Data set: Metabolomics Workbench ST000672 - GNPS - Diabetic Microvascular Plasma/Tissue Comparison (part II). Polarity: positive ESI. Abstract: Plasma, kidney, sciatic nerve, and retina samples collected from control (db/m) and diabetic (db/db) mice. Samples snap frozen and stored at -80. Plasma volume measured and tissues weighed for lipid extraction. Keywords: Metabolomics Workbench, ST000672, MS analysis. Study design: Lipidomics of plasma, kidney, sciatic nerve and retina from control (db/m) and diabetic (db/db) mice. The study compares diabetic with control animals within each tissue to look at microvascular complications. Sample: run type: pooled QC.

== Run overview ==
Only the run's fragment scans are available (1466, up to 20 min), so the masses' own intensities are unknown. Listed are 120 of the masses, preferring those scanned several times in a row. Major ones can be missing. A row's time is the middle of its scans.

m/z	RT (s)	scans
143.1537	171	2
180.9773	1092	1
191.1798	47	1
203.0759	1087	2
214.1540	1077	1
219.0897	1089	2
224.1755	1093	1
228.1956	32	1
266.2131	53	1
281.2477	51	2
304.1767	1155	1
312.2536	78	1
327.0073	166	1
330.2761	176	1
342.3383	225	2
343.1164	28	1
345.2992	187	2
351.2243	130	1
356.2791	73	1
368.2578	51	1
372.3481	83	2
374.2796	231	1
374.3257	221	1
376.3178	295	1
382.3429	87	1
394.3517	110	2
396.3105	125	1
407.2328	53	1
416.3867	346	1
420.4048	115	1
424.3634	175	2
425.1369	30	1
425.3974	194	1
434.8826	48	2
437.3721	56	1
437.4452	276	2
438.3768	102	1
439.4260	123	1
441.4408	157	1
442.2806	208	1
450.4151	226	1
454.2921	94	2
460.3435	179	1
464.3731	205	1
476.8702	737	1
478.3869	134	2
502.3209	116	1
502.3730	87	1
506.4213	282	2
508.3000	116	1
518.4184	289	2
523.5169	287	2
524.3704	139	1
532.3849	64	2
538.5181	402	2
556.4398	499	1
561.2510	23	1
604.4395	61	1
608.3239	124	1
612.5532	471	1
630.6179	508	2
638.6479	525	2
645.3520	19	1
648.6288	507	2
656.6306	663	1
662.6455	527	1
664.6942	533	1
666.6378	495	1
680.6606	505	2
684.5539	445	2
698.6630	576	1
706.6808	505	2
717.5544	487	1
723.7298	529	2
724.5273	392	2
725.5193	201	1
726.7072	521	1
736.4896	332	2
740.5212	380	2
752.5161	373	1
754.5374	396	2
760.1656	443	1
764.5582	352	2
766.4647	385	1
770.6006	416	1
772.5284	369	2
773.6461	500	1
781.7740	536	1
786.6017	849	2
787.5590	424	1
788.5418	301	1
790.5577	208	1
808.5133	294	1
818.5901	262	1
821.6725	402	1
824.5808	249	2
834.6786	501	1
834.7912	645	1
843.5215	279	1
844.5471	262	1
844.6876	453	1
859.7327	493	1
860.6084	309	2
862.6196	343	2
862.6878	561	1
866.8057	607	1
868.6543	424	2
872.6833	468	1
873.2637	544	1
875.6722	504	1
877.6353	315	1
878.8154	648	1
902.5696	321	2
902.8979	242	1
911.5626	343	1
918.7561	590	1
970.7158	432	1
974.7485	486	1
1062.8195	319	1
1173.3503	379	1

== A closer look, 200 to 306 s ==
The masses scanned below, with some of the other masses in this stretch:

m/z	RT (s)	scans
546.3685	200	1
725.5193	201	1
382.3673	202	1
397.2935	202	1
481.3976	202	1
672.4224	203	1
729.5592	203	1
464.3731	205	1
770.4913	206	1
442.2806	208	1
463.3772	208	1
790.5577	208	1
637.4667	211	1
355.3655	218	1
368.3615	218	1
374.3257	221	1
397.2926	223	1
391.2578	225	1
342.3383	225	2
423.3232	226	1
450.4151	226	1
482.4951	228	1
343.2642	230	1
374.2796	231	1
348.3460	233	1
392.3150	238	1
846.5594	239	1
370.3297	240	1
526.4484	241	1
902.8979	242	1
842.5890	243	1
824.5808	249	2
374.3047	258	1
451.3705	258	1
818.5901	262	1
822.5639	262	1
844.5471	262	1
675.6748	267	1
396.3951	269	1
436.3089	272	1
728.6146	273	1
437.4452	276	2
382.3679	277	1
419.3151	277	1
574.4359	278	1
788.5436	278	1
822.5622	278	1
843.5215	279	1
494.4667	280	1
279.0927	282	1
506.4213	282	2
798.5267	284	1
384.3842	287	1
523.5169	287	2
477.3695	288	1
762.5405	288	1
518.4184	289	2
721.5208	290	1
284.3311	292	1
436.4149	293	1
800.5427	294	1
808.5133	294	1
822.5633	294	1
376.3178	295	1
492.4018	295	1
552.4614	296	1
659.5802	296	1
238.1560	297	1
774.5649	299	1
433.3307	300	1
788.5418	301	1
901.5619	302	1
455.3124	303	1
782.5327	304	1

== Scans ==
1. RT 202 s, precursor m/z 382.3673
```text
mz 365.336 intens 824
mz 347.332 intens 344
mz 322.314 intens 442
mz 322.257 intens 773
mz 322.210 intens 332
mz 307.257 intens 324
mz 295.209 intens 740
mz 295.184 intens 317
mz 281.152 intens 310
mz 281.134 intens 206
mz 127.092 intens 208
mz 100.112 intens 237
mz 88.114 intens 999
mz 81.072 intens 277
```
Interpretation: Ion formula probably C24H48NO2+.

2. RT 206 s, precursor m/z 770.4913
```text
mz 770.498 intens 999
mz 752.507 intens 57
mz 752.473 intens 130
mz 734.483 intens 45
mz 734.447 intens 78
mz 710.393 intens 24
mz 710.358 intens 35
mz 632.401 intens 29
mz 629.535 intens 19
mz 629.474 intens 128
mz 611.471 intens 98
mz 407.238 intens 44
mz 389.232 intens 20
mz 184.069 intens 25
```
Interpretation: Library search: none. Formula: undetermined. Losses from the precursor: C2H8NO4P to 629.474.

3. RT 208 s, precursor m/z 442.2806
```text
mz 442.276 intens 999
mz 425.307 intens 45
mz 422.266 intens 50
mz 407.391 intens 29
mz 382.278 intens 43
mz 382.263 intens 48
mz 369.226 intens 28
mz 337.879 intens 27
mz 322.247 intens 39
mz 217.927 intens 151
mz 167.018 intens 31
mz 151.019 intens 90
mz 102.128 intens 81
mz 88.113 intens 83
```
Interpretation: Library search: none. Formula: undetermined. Fragments with one fitting formula: 102.128 C6H16N+, 88.113 C5H14N+.

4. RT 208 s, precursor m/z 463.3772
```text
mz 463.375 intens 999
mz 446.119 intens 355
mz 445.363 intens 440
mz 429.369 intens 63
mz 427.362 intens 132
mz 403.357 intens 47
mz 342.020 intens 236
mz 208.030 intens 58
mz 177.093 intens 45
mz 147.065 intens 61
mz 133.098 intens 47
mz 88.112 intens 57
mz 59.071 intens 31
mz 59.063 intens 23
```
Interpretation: Ion formula probably C29H51O4+.

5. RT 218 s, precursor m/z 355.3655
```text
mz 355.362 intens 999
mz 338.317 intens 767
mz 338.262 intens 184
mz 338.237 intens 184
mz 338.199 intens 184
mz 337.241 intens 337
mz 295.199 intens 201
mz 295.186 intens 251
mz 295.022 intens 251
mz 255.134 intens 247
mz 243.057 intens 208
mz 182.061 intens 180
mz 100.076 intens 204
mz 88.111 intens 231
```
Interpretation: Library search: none. Formula: undetermined. Fragments with one fitting formula: 100.076 C5H10NO+.

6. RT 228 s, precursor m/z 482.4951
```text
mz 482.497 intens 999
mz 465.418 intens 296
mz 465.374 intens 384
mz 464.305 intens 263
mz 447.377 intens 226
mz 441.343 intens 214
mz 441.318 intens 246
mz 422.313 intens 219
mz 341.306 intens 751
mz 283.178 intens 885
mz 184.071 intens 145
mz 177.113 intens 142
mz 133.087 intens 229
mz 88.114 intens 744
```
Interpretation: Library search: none. Formula: undetermined. Fragments with one fitting formula: 133.087 C6H13O3+. Often a marker: 133.087 (polyethylene glycol unit); isomers are possible.

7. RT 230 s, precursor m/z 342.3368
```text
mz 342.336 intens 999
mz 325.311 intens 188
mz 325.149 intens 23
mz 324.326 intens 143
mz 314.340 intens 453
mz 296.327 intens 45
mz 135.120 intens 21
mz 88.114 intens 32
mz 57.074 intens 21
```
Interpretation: Ion formula probably C21H44NO2+. A better scan would help confirm this. Estimated probability 0.78.
Fragment ions: 314.340 C20H44NO+; 324.326 C21H42NO+; 325.311 C21H41O2+; 342.336 precursor

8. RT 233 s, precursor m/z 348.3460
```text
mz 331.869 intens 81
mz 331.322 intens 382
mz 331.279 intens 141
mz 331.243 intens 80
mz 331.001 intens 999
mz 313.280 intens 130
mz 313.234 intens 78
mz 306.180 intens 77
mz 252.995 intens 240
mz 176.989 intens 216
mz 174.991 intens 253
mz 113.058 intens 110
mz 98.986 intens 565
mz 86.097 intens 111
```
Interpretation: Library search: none. Formula: undetermined. Fragments with one fitting formula: 86.097 C5H12N+.

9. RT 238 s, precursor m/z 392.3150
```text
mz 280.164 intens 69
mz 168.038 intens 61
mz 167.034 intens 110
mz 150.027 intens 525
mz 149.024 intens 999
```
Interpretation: The ion is C22H43NNaO3+. This ion alone may not settle the call.

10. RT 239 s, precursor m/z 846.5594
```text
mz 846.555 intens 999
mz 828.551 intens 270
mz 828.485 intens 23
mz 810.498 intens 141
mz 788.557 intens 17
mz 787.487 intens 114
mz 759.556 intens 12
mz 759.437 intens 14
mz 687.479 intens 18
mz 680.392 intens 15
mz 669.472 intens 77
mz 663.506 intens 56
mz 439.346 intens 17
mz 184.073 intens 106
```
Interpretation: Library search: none. Formula: undetermined. Losses from the precursor: H2O to 828.551, C3H9N to 787.487.

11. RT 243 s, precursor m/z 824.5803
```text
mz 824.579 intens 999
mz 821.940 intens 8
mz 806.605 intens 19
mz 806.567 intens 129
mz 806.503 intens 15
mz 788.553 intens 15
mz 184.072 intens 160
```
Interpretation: Ion formula probably C46H83NO9P+. Estimated probability 0.72.
Fragment ions: 806.567 C46H81NO8P+; 824.579 precursor

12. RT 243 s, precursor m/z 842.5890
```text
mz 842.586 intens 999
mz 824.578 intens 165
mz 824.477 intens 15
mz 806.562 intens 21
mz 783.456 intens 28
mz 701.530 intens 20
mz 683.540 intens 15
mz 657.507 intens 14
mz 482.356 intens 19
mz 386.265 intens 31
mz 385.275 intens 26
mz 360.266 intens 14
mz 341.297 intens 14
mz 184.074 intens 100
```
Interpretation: Ion formula probably C46H85NO10P+. This ion alone may not settle the call. Estimated probability 0.52.
Fragment ions: 184.074 C5H15NO4P+; 360.266 C19H39NO3P+; 385.275 C25H37O3+; 386.265 C17H41NO6P+; 482.356 C28H51O4P+•; 683.540 C40H76O6P+; 824.578 C46H83NO9P+; 842.586 precursor

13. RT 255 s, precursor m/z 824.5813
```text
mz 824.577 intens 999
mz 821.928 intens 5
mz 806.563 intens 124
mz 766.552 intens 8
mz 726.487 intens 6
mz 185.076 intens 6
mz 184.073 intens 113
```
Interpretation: Ion formula probably C46H83NO9P+. A better scan would help confirm this.

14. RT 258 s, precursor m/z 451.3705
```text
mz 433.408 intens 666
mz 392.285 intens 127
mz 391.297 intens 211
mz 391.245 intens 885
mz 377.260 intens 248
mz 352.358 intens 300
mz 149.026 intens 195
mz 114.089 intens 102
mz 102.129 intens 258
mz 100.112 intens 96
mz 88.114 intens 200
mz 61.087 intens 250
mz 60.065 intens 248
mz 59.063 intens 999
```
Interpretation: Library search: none. Formula: undetermined. Fragments with one fitting formula: 102.129 C6H16N+, 100.112 C6H14N+.

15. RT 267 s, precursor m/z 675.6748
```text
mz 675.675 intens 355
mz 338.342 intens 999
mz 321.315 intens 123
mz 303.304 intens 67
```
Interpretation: The ion is C44H87N2O2+. Estimated probability 0.98. Class: Fatty Acyls.
Fragment ions: 303.304 C22H39+; 321.315 C22H41O+; 338.342 C22H44NO+; 675.675 precursor

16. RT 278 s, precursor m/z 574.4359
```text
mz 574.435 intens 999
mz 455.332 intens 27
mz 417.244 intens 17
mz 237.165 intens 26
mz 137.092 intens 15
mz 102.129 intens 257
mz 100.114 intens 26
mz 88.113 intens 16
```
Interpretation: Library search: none. Formula: undetermined. Fragments with one fitting formula: 102.129 C6H16N+, 88.113 C5H14N+.

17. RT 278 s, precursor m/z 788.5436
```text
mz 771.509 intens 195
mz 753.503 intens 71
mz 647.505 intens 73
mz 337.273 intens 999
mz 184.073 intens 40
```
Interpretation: Likely formula C42H75O10P ([M+NH4]+, ion C42H79NO10P+). Estimated probability 0.85. Class: Glycerophospholipids. A better scan would help confirm this.
Fragment ions: 184.073 C5H15NO4P+; 337.273 C21H37O3+; 753.503 C42H74O9P+

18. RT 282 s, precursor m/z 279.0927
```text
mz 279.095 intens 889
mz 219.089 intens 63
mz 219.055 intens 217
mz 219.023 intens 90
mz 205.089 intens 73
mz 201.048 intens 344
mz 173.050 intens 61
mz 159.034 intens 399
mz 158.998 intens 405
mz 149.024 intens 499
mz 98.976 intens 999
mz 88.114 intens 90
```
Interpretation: The ion is C18H16OP+. Much of the strong signal is not assigned to this ion.

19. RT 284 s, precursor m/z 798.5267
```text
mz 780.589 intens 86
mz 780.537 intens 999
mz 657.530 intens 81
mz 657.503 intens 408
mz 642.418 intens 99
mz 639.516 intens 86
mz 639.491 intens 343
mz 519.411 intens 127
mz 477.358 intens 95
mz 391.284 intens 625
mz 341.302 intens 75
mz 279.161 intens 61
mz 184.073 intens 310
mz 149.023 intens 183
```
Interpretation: Ion formula probably C43H77NO10P+. Estimated probability 0.56.
Fragment ions: 149.023 C8H5O3+; 184.073 C5H15NO4P+; 279.161 C16H23O4+; 391.284 C24H39O4+; 477.358 C29H49O5+; 639.491 C41H68O3P+

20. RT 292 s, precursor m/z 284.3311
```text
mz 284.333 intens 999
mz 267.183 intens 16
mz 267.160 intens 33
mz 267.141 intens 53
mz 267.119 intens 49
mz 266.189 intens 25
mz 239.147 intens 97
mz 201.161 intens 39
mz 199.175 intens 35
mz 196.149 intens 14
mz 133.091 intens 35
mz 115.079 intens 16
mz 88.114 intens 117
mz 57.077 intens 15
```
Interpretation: Ion formula probably C19H42N+.

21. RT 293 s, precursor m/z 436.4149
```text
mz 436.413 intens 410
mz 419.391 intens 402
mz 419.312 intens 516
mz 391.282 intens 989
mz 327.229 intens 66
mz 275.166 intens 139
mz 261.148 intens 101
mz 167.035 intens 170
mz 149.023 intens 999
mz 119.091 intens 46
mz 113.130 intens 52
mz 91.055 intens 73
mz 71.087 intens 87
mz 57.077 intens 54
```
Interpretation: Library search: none. Formula: undetermined. Losses from the precursor: NH3 to 419.391. Fragments with one fitting formula: 91.055 C7H7+.

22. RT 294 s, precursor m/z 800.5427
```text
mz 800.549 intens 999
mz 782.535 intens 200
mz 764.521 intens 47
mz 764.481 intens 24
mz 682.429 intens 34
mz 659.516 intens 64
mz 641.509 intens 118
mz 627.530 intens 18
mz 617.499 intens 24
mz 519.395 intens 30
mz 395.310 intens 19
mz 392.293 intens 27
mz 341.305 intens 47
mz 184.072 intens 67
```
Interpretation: Ion formula probably C43H79NO10P+. Estimated probability 0.80.
Fragment ions: 341.305 C21H41O3+; 519.395 C32H56O3P+; 659.516 C41H72O4P+; 764.521 C43H75NO8P+; 782.535 C43H77NO9P+; 800.549 precursor

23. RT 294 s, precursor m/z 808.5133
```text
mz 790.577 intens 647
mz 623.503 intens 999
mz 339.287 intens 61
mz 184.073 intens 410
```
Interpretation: PS 38:6, C44H74NO10P, [M+H]+; phosphatidylserine by its class-specific fragments.

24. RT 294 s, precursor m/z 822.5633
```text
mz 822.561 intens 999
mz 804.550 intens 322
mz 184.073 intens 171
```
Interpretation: Likely the lipid PC 38:6;O (C46H80NO9P, [M+H]+). Estimated probability 0.82.
Fragment ions: 184.073 C5H15NO4P+; 804.550 C46H79NO8P+; 822.561 precursor

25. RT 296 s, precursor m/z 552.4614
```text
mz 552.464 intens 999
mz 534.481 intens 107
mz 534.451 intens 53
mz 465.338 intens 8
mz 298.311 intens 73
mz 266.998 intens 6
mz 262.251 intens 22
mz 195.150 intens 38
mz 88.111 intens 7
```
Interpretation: Ion formula probably C33H62NO5+.

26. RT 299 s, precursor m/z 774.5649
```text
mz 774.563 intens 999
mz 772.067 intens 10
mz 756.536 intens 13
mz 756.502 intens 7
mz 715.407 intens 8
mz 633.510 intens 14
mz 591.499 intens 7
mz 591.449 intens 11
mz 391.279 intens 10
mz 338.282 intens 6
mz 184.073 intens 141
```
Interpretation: Likely the lipid PC 34:2;O (C42H80NO9P, [M+H]+). Estimated probability 0.73.
Fragment ions: 184.073 C5H15NO4P+; 338.282 C17H41NO3P+; 591.499 C37H67O5+; 633.510 C39H69O6+; 774.563 precursor

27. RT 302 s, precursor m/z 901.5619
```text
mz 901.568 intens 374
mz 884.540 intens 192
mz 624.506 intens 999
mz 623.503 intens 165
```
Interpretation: Ion formula probably C47H83NO13P+. What was isolated is the M+1 isotope of that ion. Estimated probability 0.75.

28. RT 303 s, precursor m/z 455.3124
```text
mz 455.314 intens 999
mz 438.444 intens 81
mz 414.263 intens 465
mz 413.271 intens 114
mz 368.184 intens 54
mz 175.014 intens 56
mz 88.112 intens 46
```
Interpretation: Ion formula probably C27H44NaO4+. This ion alone may not settle the call.

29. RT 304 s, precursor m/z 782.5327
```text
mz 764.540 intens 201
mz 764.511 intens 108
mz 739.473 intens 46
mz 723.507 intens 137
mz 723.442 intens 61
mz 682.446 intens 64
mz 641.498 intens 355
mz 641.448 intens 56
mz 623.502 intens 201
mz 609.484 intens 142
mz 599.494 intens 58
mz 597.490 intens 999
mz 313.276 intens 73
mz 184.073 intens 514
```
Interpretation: Ion formula probably C43H77NO9P+.
Fragment ions: 184.073 C5H15NO4P+; 313.276 C19H37O3+; 682.446 C37H65NO8P+

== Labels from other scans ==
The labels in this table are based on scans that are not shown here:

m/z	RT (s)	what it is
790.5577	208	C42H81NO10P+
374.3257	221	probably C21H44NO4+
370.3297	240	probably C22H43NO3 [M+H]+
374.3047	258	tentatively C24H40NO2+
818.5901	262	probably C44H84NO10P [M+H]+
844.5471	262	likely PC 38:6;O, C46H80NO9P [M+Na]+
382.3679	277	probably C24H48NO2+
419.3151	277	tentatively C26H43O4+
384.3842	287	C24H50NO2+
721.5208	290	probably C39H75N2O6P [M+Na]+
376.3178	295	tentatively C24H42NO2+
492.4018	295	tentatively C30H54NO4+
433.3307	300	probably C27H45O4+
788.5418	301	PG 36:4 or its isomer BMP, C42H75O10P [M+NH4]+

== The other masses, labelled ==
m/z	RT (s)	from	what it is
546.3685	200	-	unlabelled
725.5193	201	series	likely a PEG-type polymer or detergent, in a series with steps of C2H4O
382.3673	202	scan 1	tentatively C24H48NO2+
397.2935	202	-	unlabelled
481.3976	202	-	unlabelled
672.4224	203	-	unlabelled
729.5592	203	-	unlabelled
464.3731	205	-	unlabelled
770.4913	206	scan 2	unlabelled
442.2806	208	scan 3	unlabelled
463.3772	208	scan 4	tentatively C29H51O4+
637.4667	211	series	likely a PEG-type polymer or detergent, in a series with steps of C2H4O
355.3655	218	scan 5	unlabelled
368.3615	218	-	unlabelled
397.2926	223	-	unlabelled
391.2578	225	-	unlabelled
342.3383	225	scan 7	tentatively C21H44NO2+
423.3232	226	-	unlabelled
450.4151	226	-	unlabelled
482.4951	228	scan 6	unlabelled
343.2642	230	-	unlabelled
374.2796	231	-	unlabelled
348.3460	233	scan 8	unlabelled
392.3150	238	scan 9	probably C22H43NNaO3+
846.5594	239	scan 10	unlabelled
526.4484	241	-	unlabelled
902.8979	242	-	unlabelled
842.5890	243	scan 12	tentatively C46H85NO10P+
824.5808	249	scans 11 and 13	tentatively C46H83NO9P+
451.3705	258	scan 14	unlabelled
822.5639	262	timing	probably [M+H]+ of the molecule that gives 844.5471 (likely PC 38:6;O)
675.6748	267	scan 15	C44H87N2O2+
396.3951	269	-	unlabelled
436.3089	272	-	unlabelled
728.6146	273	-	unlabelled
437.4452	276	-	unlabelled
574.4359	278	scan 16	unlabelled
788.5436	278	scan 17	probably C42H75O10P [M+NH4]+
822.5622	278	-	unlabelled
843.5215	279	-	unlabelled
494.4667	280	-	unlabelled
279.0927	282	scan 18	probably C18H16OP+ (the spectrum may be mixed)
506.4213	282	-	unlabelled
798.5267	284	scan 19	tentatively C43H77NO10P+
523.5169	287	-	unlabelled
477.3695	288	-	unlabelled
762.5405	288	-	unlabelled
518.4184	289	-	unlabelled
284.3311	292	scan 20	tentatively C19H42N+
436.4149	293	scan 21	unlabelled
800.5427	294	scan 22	tentatively C43H79NO10P+
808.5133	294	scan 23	PS 38:6, C44H74NO10P [M+H]+
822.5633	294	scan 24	likely PC 38:6;O, C46H80NO9P [M+H]+
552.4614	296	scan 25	tentatively C33H62NO5+
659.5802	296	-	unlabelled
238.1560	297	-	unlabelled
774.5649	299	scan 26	likely PC 34:2;O, C42H80NO9P [M+H]+
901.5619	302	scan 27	perhaps an isotope peak of C47H83NO13P+
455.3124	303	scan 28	tentatively C27H44NaO4+
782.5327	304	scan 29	tentatively C43H77NO9P+

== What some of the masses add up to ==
- At 262 s, 2 masses probably come from one molecule, likely PC 38:6;O (C46H80NO9P): 844.5471 [M+Na]+ and 822.5639 [M+H]+.